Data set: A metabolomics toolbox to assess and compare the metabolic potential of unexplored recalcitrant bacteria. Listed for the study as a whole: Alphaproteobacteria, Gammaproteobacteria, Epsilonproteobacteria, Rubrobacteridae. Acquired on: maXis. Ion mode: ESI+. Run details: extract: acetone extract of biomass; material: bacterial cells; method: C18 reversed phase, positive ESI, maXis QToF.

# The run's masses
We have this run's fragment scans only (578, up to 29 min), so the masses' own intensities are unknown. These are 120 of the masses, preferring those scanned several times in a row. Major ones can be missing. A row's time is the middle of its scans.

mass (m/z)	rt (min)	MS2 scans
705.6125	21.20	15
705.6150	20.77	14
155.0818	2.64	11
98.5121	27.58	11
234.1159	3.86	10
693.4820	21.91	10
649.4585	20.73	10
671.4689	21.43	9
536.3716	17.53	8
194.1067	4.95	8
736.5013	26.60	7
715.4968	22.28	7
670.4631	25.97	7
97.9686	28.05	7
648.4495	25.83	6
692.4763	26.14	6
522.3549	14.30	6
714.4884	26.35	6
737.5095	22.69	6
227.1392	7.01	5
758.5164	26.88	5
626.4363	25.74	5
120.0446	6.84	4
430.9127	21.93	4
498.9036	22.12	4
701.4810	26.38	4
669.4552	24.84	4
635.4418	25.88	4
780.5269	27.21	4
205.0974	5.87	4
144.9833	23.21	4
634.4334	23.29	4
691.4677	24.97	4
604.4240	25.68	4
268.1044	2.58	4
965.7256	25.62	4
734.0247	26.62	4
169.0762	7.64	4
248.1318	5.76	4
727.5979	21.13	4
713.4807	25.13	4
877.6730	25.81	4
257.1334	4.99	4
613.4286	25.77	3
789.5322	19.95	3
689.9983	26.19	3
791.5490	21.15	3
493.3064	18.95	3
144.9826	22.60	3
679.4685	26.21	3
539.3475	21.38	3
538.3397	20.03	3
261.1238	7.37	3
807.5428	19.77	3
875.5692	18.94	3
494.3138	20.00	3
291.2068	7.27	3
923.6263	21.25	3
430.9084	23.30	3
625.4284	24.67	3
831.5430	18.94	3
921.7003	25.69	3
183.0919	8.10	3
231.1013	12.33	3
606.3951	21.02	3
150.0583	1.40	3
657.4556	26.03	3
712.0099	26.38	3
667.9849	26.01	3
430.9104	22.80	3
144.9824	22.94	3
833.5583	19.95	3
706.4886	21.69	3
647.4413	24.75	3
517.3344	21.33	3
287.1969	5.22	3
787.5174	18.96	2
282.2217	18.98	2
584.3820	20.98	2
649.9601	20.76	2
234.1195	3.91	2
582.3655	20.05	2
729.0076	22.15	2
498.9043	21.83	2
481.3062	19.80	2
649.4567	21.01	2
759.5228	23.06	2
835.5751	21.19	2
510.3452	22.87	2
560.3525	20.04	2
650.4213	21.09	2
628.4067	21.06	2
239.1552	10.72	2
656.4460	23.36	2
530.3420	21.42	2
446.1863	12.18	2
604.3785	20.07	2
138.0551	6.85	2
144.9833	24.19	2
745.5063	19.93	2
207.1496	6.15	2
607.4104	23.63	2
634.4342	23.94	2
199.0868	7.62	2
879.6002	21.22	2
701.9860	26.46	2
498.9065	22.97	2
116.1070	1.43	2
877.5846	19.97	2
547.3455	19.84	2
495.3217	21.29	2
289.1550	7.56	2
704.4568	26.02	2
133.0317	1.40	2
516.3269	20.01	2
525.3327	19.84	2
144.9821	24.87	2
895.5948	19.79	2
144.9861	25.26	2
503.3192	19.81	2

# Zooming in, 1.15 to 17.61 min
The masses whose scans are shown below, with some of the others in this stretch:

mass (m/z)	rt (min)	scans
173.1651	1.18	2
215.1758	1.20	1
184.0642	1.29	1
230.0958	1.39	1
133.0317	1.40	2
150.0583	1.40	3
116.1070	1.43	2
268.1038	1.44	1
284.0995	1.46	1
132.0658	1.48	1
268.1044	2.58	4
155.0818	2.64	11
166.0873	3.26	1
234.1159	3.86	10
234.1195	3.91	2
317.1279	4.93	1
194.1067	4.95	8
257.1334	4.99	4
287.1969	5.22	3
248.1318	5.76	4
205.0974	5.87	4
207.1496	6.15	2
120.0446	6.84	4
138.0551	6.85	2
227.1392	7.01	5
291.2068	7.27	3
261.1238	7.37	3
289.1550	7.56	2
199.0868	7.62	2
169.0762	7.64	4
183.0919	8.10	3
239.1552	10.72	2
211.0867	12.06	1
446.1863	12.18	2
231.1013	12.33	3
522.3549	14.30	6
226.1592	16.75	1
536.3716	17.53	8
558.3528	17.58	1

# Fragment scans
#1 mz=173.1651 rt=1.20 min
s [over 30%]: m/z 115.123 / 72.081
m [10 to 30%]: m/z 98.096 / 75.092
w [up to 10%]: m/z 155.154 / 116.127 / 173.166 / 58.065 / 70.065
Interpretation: C9H21N2O+; most likely C9H20N2O as [M+H]+. No structure assigned.
Peaks:
- 173.166 C9H21N2O+ precursor
- 155.154 C9H19N2+ (H2O lost)
- 115.123 C6H15N2+ (C3H6O lost)
- 98.096 C6H12N+ (C3H9NO lost)
- 75.092 C3H11N2+ (C6H10O lost)
- 72.081 C4H10N+ (C5H11NO lost)
- 70.065 C4H8N+ (C5H13NO lost)
- 58.065 C3H8N+ (C6H13NO lost)
Chance of each structure for C9H20N2O [M+H]+:
- CC(=O)CC(C)NCCCCN 20%
- not listed 80%

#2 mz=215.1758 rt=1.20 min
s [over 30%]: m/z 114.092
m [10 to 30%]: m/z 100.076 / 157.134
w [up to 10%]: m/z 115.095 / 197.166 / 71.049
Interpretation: C11H23N2O2+; most likely C11H22N2O2 as [M+H]+. No structure assigned.
Peaks:
- 157.134 C8H17N2O+ (C3H6O lost)
- 114.092 C6H12NO+ (C5H11NO lost)
- 100.076 C5H10NO+ (C6H13NO lost)
- 71.049 C4H7O+ (C7H16N2O lost)

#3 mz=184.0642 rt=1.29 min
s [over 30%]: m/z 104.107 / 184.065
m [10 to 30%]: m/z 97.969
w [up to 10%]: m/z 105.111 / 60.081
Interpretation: Likely choline sulfate, C[N+](C)(C)CCOS(=O)(=O)[O-] (C5H13NO4S, [M+H]+).
Peaks:
- 184.065 C5H14NO4S+ precursor
- 104.107 C5H14NO+ choline
- 60.081 C3H10N+ protonated trimethylamine
Chance of each structure for C5H13NO4S [M+H]+:
- choline sulfate, C[N+](C)(C)CCOS(=O)(=O)[O-] 81%
- not listed 19%

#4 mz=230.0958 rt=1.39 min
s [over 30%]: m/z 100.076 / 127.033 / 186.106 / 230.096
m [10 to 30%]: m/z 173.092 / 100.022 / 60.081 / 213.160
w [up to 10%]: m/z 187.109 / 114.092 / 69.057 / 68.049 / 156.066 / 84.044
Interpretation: Ion formula C9H16N3O2S+; adduct and structure open. Likely class: Carboxylic acids and derivatives.
Peaks:
- 230.096 C9H16N3O2S+ precursor
- 186.106 C8H16N3S+ (CO2 lost)
- 127.033 C5H7N2S+ (C4H9NO2 lost)
- 114.092 C6H12NO+ (C3H4N2OS lost)
- 100.076 C5H10NO+ (C4H6N2OS lost)
- 100.022 C4H6NS+ (C5H10N2O2 lost)
- 84.044 C4H6NO+ (C5H10N2OS lost)
- 68.049 C4H6N+ (C5H10N2O2S lost)
- 60.081 C3H10N+ (C6H6N2O2S lost)

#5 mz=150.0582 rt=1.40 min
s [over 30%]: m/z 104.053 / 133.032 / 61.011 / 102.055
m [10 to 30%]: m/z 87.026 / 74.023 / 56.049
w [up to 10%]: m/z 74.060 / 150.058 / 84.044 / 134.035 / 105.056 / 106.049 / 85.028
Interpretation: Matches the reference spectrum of Methionine. Formula C5H11NO2S, ion [M+H]+, structure C(=O)(O)C(N)CCSC.
Peaks:
- 150.058 C5H12NO2S+ precursor
- 133.032 C5H9O2S+ (NH3 lost)
- 104.053 C4H10NS+ (CH2O2 lost)
- 102.055 C4H8NO2+ (CH4S lost)
- 87.026 C4H7S+ (CH5NO2 lost)
- 85.028 C4H5O2+
- 84.044 C4H6NO+
- 74.060 C3H8NO+ (C2H4OS lost)
- 74.023 C2H4NO2+ (C3H8S lost)
- 61.011 C2H5S+ (C3H7NO2 lost)
- 56.049 C3H6N+ (C2H6O2S lost)

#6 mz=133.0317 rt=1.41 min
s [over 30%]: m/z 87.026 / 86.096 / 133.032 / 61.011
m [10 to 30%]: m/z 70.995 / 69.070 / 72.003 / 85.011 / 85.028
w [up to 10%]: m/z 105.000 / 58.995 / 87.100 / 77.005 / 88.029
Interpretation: Elutes with scan 5, and together they fit one molecule, C5H11NO2S, as [M+H]+ there and [M+H-NH3]+ here. Without that clue: Losses from the precursor: CH2O2 to 87.026, CH4S to 85.028. Fragments with one fitting formula: 85.028 C4H5O2+, 69.070 C5H9+. No confident formula. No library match.

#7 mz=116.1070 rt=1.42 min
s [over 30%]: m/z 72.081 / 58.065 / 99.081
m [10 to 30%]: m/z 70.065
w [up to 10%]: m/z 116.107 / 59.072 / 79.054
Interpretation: Ion formula C6H14NO+; adduct and structure open.
Peaks:
- 116.107 C6H14NO+ precursor
- 99.081 C6H11O+ (NH3 lost)
- 72.081 C4H10N+ (C2H4O lost)
- 70.065 C4H8N+ (C2H6O lost)
- 58.065 C3H8N+ (C3H6O lost)

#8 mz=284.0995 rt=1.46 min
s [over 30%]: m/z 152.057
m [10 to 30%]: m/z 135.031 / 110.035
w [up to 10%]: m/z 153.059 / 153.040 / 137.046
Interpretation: C10H14N5O5+; most likely C10H13N5O5 as [M+H]+. No structure assigned.
Peaks:
- 152.057 C5H6N5O+ (C5H8O4 lost)
- 135.031 C5H3N4O+ (C5H11NO4 lost)
- 110.035 C4H4N3O+ (C6H10N2O4 lost)
Chance of each structure for C10H13N5O5 [M+H]+:
- Guanosine, Nc1nc2c(ncn2C2OC(CO)C(O)C2O)c(=O)[nH]1 22%
- not listed 78%

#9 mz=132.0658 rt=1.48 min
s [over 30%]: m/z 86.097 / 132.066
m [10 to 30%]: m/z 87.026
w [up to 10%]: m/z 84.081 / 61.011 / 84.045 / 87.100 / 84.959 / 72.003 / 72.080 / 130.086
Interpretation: Tentative composition C5H10NO3+. Some main peaks are unassigned, so the spectrum may be mixed.

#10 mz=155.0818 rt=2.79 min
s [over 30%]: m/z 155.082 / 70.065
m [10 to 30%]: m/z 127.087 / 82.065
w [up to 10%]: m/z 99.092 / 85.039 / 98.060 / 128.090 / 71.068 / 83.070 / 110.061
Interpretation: Cyclo-prolylglycine, O=C1NCC(=O)N2CCCC12 or a close isomer (C7H10N2O2, [M+H]+).
Peaks:
- 155.082 C7H11N2O2+ precursor
- 127.087 C6H11N2O+ (CO lost)
- 99.092 C5H11N2+ (C2O2 lost)
- 98.060 C5H8NO+ (C2H3NO lost)
- 85.039 C3H5N2O+ (C4H6O lost)
- 82.065 C5H8N+ (C2H3NO2 lost)
- 70.065 C4H8N+ (C3H3NO2 lost)

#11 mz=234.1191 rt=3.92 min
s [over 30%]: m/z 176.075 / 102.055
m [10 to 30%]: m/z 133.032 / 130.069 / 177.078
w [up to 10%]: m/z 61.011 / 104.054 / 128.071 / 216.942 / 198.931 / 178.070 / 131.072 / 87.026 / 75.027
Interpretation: No confident formula. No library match.

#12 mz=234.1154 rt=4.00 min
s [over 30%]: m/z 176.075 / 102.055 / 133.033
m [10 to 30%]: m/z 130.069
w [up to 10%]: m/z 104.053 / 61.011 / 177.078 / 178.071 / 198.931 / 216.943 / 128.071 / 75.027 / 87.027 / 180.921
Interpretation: C10H20NO3S+; most likely C10H19NO3S as [M+H]+. No structure assigned.
Peaks:
- 176.075 C7H14NO2S+ (C3H6O lost)
- 133.033 C5H9O2S+ (C5H11NO lost)
- 130.069 C6H12NS+ (C4H8O3 lost)
- 128.071 C6H10NO2+ (C4H10OS lost)
- 104.053 C4H10NS+ (C6H10O3 lost)
- 102.055 C4H8NO2+ (C6H12OS lost)
- 61.011 C2H5S+ (C8H15NO3 lost)
Chance of each structure for C10H19NO3S [M+H]+:
- CSCCC(NC(C)CC(C)=O)C(=O)O 38%
- not listed 62%

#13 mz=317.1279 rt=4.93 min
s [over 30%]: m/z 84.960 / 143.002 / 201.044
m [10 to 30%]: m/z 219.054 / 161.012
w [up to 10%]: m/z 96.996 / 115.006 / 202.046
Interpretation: Reads as calcium adduct ion (CaC13H25O6+).

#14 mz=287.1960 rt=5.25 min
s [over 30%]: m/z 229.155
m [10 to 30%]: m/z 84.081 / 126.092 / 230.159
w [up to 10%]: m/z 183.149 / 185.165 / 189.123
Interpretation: C14H27N2O4+; most likely C14H26N2O4 as [M+H]+. No structure assigned.
Peaks:
- 229.155 C11H21N2O3+ (C3H6O lost)
- 185.165 C10H21N2O+ (C4H6O3 lost)
- 183.149 C10H19N2O+ (C4H8O3 lost)
- 126.092 C7H12NO+ (C7H15NO3 lost)
- 84.081 C5H10N+

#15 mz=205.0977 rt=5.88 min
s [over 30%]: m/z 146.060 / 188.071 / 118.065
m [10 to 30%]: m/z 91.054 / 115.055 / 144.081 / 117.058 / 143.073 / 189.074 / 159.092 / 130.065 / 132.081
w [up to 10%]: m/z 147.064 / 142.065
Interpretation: C11H12N2O2, seen as [M+H]+. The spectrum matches Tryptophan, c1cccc2c(CC(N)C(=O)O)c[nH]c12 (MSI level 2). Stereochemistry is not determined.
Peaks:
- 188.071 C11H10NO2+ (NH3 lost)
- 159.092 C10H11N2+ tryptophan immonium
- 146.060 C9H8NO+ (C2H5NO lost)
- 144.081 C10H10N+ (CH3NO2 lost)
- 143.073 C10H9N+•
- 142.065 C10H8N+ (CH5NO2 lost)
- 132.081 C9H10N+ (C2H3NO2 lost)
- 130.065 C9H8N+ indolylmethyl (quinolinium)
- 118.065 C8H8N+ (C3H5NO2 lost)
- 117.058 C8H7N+•
- 115.055 C9H7+ (C2H6N2O2 lost)
- 91.054 C7H7+ (C4H6N2O2 lost)

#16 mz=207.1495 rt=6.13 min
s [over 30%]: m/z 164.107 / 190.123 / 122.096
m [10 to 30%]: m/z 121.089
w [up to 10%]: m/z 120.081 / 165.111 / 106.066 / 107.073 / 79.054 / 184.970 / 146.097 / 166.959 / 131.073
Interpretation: C12H19N2O+; most likely C12H18N2O as [M+H]+. No structure assigned. Likely class: Pyridines and derivatives.
Peaks:
- 190.123 C12H16NO+ (NH3 lost)
- 164.107 C10H14NO+ (C2H5N lost)
- 146.097 C10H12N+ (C2H7NO lost)
- 122.096 C8H12N+ (C4H7NO lost)
- 121.089 C8H11N+•
- 120.081 C8H10N+ (C4H9NO lost)
- 106.066 C7H8N+ (C5H11NO lost)
- 79.054 C6H7+ (C6H12N2O lost)
Chance of each structure for C12H18N2O [M+H]+:
- 4-amino-1-(5-ethyl-2-pyridinyl)pentan-2-one, CCc1ccc(CC(=O)CC(C)N)nc1 33%
- not listed 67%

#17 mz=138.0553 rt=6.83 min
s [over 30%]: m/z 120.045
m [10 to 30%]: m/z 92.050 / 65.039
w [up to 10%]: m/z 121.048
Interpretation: C7H7NO2, seen as [M+H]+. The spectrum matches 2-Aminobenzoic acid, O=C(O)c1ccccc1N (MSI level 2).
Peaks:
- 120.045 C7H6NO+ (H2O lost)
- 92.050 C6H6N+ (CH2O2 lost)
- 65.039 C5H5+ (C2H3NO2 lost)

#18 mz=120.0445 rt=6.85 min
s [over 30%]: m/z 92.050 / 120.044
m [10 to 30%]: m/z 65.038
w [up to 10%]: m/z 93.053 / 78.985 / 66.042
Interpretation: Comes out with scan 17, and the two masses fit one molecule, C7H7NO2, as [M+H]+ there and [M+H-H2O]+ here. That would make the ion C7H6NO+.
Peaks:
- 120.044 C7H6NO+ precursor
- 92.050 C6H6N+ (CO lost)
- 65.038 C5H5+ (C2HNO lost)

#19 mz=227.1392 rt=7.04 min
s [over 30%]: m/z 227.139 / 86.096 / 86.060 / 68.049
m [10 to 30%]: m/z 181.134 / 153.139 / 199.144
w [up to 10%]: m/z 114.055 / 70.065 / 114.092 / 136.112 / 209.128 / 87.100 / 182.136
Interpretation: C11H19N2O3+; most likely C11H18N2O3 as [M+H]+. No structure assigned.
Peaks:
- 227.139 C11H19N2O3+ precursor
- 209.128 C11H17N2O2+ (H2O lost)
- 199.144 C10H19N2O2+ (CO lost)
- 181.134 C10H17N2O+ (CH2O2 lost)
- 153.139 C9H17N2+ (C2H2O3 lost)
- 136.112 C9H14N+ (C2H5NO3 lost)
- 114.092 C6H12NO+ (C5H7NO2 lost)
- 114.055 C5H8NO2+ (C6H11NO lost)
- 86.096 C5H12N+ (C6H7NO3 lost)
- 86.060 C4H8NO+ (C7H11NO2 lost)
- 70.065 C4H8N+ (C7H11NO3 lost)
- 68.049 C4H6N+ (C7H13NO3 lost)
Chance of each structure for C11H18N2O3 [M+H]+:
- CC(C)CC1NC(=O)C2C(O)CCN2C1=O 27%
- cyclo(L-Leu-L-4-Hyp), CC(C)CC1NC(=O)C2CC(O)CN2C1=O 12%
- cyclo(2-Hydroxy-Pro-Leu), CC(C)CC1NC(=O)C2(O)CCCN2C1=O 9%
- CCC(C)C1NC(=O)C2C(O)CCN2C1=O 6%
- CC(C)CC1N=C(O)C2CCC(O)N2C1=O 6%
- not listed 40%

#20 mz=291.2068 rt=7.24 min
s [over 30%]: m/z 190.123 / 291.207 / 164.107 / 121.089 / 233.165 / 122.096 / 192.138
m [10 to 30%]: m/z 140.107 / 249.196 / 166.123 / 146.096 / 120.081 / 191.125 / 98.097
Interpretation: Tentative composition C17H27N2O2+.
Peaks:
- 291.207 C17H27N2O2+ precursor
- 249.196 C15H25N2O+ (C2H2O lost)
- 233.165 C14H21N2O+ (C3H6O lost)
- 192.138 C12H18NO+ (C5H9NO lost)
- 190.123 C12H16NO+ (C5H11NO lost)
- 166.123 C10H16NO+ (C7H11NO lost)
- 164.107 C10H14NO+ (C7H13NO lost)
- 146.096 C10H12N+ (C7H15NO2 lost)
- 140.107 C8H14NO+ (C9H13NO lost)
- 122.096 C8H12N+ (C9H15NO2 lost)
- 121.089 C8H11N+•
- 120.081 C8H10N+ (C9H17NO2 lost)
- 98.097 C6H12N+ (C11H15NO2 lost)

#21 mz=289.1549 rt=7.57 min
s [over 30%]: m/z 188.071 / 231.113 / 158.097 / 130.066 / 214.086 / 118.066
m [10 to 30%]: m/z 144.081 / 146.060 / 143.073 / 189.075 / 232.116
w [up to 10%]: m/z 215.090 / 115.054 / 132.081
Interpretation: [M+H]+ of C16H20N2O3; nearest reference c1[nH]c2ccccc2c1CC(NC(C)CC(C)=O)C(=O)O, or a close isomer.
Peaks:
- 231.113 C13H15N2O2+ (C3H6O lost)
- 214.086 C13H12NO2+ (C3H9NO lost)
- 188.071 C11H10NO2+ (C5H11NO lost)
- 158.097 C11H12N+ (C5H9NO3 lost)
- 146.060 C9H8NO+ (C7H13NO2 lost)
- 144.081 C10H10N+ (C6H11NO3 lost)
- 143.073 C10H9N+•
- 132.081 C9H10N+ (C7H11NO3 lost)
- 130.066 C9H8N+ (C7H13NO3 lost)
- 118.066 C8H8N+ (C8H13NO3 lost)

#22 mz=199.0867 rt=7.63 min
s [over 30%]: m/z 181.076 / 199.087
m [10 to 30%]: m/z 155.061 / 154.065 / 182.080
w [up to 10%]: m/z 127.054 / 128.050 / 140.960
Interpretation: C12H11N2O+; most likely C12H10N2O as [M+H]+. No structure assigned.
Peaks:
- 199.087 C12H11N2O+ precursor
- 181.076 C12H9N2+ (H2O lost)
- 155.061 C10H7N2+ (C2H4O lost)
- 154.065 C11H8N+ (CH3NO lost)
- 128.050 C9H6N+ (C3H5NO lost)
- 127.054 C10H7+ (C2H4N2O lost)
Chance of each structure for C12H10N2O [M+H]+:
- OCc1nccc2c1[nH]c1ccccc12 19%
- 9H-pyrido[3,4-b]indol-3-ylmethanol, OCc1cc2c(cn1)[nH]c1ccccc12 12%
- not listed 69%

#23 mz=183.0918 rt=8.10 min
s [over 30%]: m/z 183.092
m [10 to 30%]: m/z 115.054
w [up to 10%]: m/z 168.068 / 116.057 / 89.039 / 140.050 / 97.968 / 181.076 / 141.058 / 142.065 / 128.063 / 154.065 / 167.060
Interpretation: Harman, C12H10N2, [M+H]+, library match (level 2). SMILES Cc1nccc2c1[nH]c1ccccc12.
Peaks:
- 183.092 C12H11N2+ precursor
- 168.068 C11H8N2+•
- 167.060 C11H7N2+ (CH4 lost)
- 154.065 C11H8N+ (CH3N lost)
- 142.065 C10H8N+ (C2H3N lost)
- 140.050 C10H6N+ (C2H5N lost)
- 115.054 C9H7+ (C3H4N2 lost)
- 89.039 C7H5+ (C5H6N2 lost)

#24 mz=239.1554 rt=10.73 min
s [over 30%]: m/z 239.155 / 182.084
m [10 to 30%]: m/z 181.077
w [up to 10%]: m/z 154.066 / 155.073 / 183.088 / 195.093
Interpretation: Ion formula C16H19N2+; adduct and structure open.
Peaks:
- 239.155 C16H19N2+ precursor
- 195.093 C13H11N2+ (C3H8 lost)
- 182.084 C12H10N2+•
- 181.077 C12H9N2+ (C4H10 lost)
- 155.073 C11H9N+•

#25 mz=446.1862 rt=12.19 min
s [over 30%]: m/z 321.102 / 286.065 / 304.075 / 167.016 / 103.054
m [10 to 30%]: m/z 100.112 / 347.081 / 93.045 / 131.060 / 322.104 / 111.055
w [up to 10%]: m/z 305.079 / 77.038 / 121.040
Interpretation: C21H28N5O4S+; most likely C21H27N5O4S as [M+H]+. No structure assigned.
Peaks:
- 347.081 C15H15N4O4S+ (C6H13N lost)
- 321.102 C14H17N4O3S+ (C7H11NO lost)
- 304.075 C14H14N3O3S+ (C7H14N2O lost)
- 286.065 C14H12N3O2S+ (C7H16N2O2 lost)
- 167.016 C8H7O2S+
- 131.060 C8H7N2+
- 121.040 C6H5N2O+
- 111.055 C5H7N2O+
- 103.054 C8H7+
- 100.112 C6H14N+
- 93.045 C5H5N2+
- 77.038 C6H5+

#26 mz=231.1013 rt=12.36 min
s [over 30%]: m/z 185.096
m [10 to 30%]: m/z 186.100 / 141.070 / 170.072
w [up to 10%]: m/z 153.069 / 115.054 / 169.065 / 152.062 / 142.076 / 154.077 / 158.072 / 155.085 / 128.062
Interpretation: C14H15O3+; most likely C14H14O3 as [M+H]+. No structure assigned.
Peaks:
- 185.096 C13H13O+ (CH2O2 lost)
- 170.072 C12H10O+•
- 169.065 C12H9O+ (C2H6O2 lost)
- 153.069 C12H9+ (C2H6O3 lost)
- 141.070 C11H9+ (C3H6O3 lost)
- 115.054 C9H7+ (C5H8O3 lost)

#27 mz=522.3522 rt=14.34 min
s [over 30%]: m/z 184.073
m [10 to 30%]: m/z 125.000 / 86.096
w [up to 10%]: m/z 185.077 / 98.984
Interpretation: Ion formula C26H53NO7P+; adduct and structure open.
Peaks:
- 184.073 C5H15NO4P+
- 125.000 C2H6O4P+
- 86.096 C5H12N+

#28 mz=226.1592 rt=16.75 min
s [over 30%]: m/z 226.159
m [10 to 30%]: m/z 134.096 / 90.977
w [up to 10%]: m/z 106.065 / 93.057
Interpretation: Ion formula C16H20N+; adduct and structure open.
Peaks:
- 226.159 C16H20N+ precursor
- 134.096 C9H12N+ (C7H8 lost)
- 106.065 C7H8N+ (C9H12 lost)
- 93.057 C6H7N+•

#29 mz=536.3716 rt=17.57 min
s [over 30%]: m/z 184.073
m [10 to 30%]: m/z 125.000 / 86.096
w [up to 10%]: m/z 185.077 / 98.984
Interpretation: Tentatively the lipid LPC 19:1 (C27H54NO7P, [M+H]+).
Peaks:
- 184.073 C5H15NO4P+
- 125.000 C2H6O4P+
- 86.096 C5H12N+

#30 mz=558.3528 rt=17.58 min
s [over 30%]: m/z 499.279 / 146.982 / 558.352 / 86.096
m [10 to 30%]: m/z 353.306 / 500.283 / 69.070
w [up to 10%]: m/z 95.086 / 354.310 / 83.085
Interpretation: Comes out with scan 29, and together they fit one molecule, C27H54NO7P, as [M+H]+ there and [M+Na]+ here. That would make the ion C27H54NNaO7P+.
Peaks:
- 558.352 C27H54NNaO7P+ precursor
- 499.279 C24H45NaO7P+ (C3H9N lost)
- 353.306 C22H41O3+
- 146.982 C2H5NaO4P+
- 95.086 C7H11+
- 86.096 C5H12N+
- 83.085 C6H11+
- 69.070 C5H9+

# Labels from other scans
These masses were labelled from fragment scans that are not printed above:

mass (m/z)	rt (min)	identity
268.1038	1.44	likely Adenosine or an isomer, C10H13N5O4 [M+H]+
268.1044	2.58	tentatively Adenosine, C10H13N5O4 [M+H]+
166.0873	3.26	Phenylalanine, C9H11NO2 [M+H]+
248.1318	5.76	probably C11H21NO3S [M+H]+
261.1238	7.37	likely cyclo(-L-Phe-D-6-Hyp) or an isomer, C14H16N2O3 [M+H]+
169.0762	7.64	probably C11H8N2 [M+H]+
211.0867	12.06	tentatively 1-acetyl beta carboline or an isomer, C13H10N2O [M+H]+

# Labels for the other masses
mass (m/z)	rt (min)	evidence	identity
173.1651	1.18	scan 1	probably C9H20N2O [M+H]+
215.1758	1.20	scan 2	probably C11H22N2O2 [M+H]+
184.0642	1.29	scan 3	likely choline sulfate, C5H13NO4S [M+H]+
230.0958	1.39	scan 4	C9H16N3O2S+
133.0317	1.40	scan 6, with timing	probably [M+H-NH3]+ of the molecule that gives 150.0583 (putatively Methionine)
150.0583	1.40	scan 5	putatively Methionine, C5H11NO2S [M+H]+
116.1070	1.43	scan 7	C6H14NO+
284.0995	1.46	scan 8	probably C10H13N5O5 [M+H]+
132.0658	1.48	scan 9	tentatively C5H10NO3+ (the spectrum may be mixed)
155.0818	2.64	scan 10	Cyclo-prolylglycine or an isomer, C7H10N2O2 [M+H]+
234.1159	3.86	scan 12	probably C10H19NO3S [M+H]+
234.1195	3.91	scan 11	no label
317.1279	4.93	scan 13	probably a calcium adduct ion
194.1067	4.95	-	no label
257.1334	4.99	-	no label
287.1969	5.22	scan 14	probably C14H26N2O4 [M+H]+
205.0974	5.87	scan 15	putatively Tryptophan, C11H12N2O2 [M+H]+
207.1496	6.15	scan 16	probably C12H18N2O [M+H]+
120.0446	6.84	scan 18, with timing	probably [M+H-H2O]+ of the molecule that gives 138.0551 (putatively 2-Aminobenzoic acid)
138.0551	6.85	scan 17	putatively 2-Aminobenzoic acid, C7H7NO2 [M+H]+
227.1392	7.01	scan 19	probably C11H18N2O3 [M+H]+
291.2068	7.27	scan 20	tentatively C17H27N2O2+
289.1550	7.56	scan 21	tentatively CC(=O)CC(C)NC(Cc1c[nH]c2ccccc12)C(=O)O or an isomer, C16H20N2O3 [M+H]+
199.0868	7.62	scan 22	probably C12H10N2O [M+H]+
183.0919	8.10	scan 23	putatively Harman, C12H10N2 [M+H]+
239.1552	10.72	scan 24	C16H19N2+
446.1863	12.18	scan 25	probably C21H27N5O4S [M+H]+
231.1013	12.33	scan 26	probably C14H14O3 [M+H]+
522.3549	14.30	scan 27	C26H53NO7P+
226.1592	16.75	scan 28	C16H20N+
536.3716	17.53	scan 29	tentatively LPC 19:1, C27H54NO7P [M+H]+
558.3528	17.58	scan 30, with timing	probably [M+Na]+ of the molecule that gives 536.3716 (tentatively LPC 19:1)

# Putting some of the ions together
- At 1.40 min, 2 masses probably come from one molecule, putatively Methionine (C5H11NO2S): 150.0583 [M+H]+ and 133.0317 [M+H-NH3]+.
- At 6.85 min, 2 masses probably come from one molecule, putatively 2-Aminobenzoic acid (C7H7NO2): 138.0551 [M+H]+ and 120.0446 [M+H-H2O]+.
- At 17.53 min, 2 masses probably come from one molecule, tentatively LPC 19:1 (C27H54NO7P): 536.3716 [M+H]+ and 558.3528 [M+Na]+.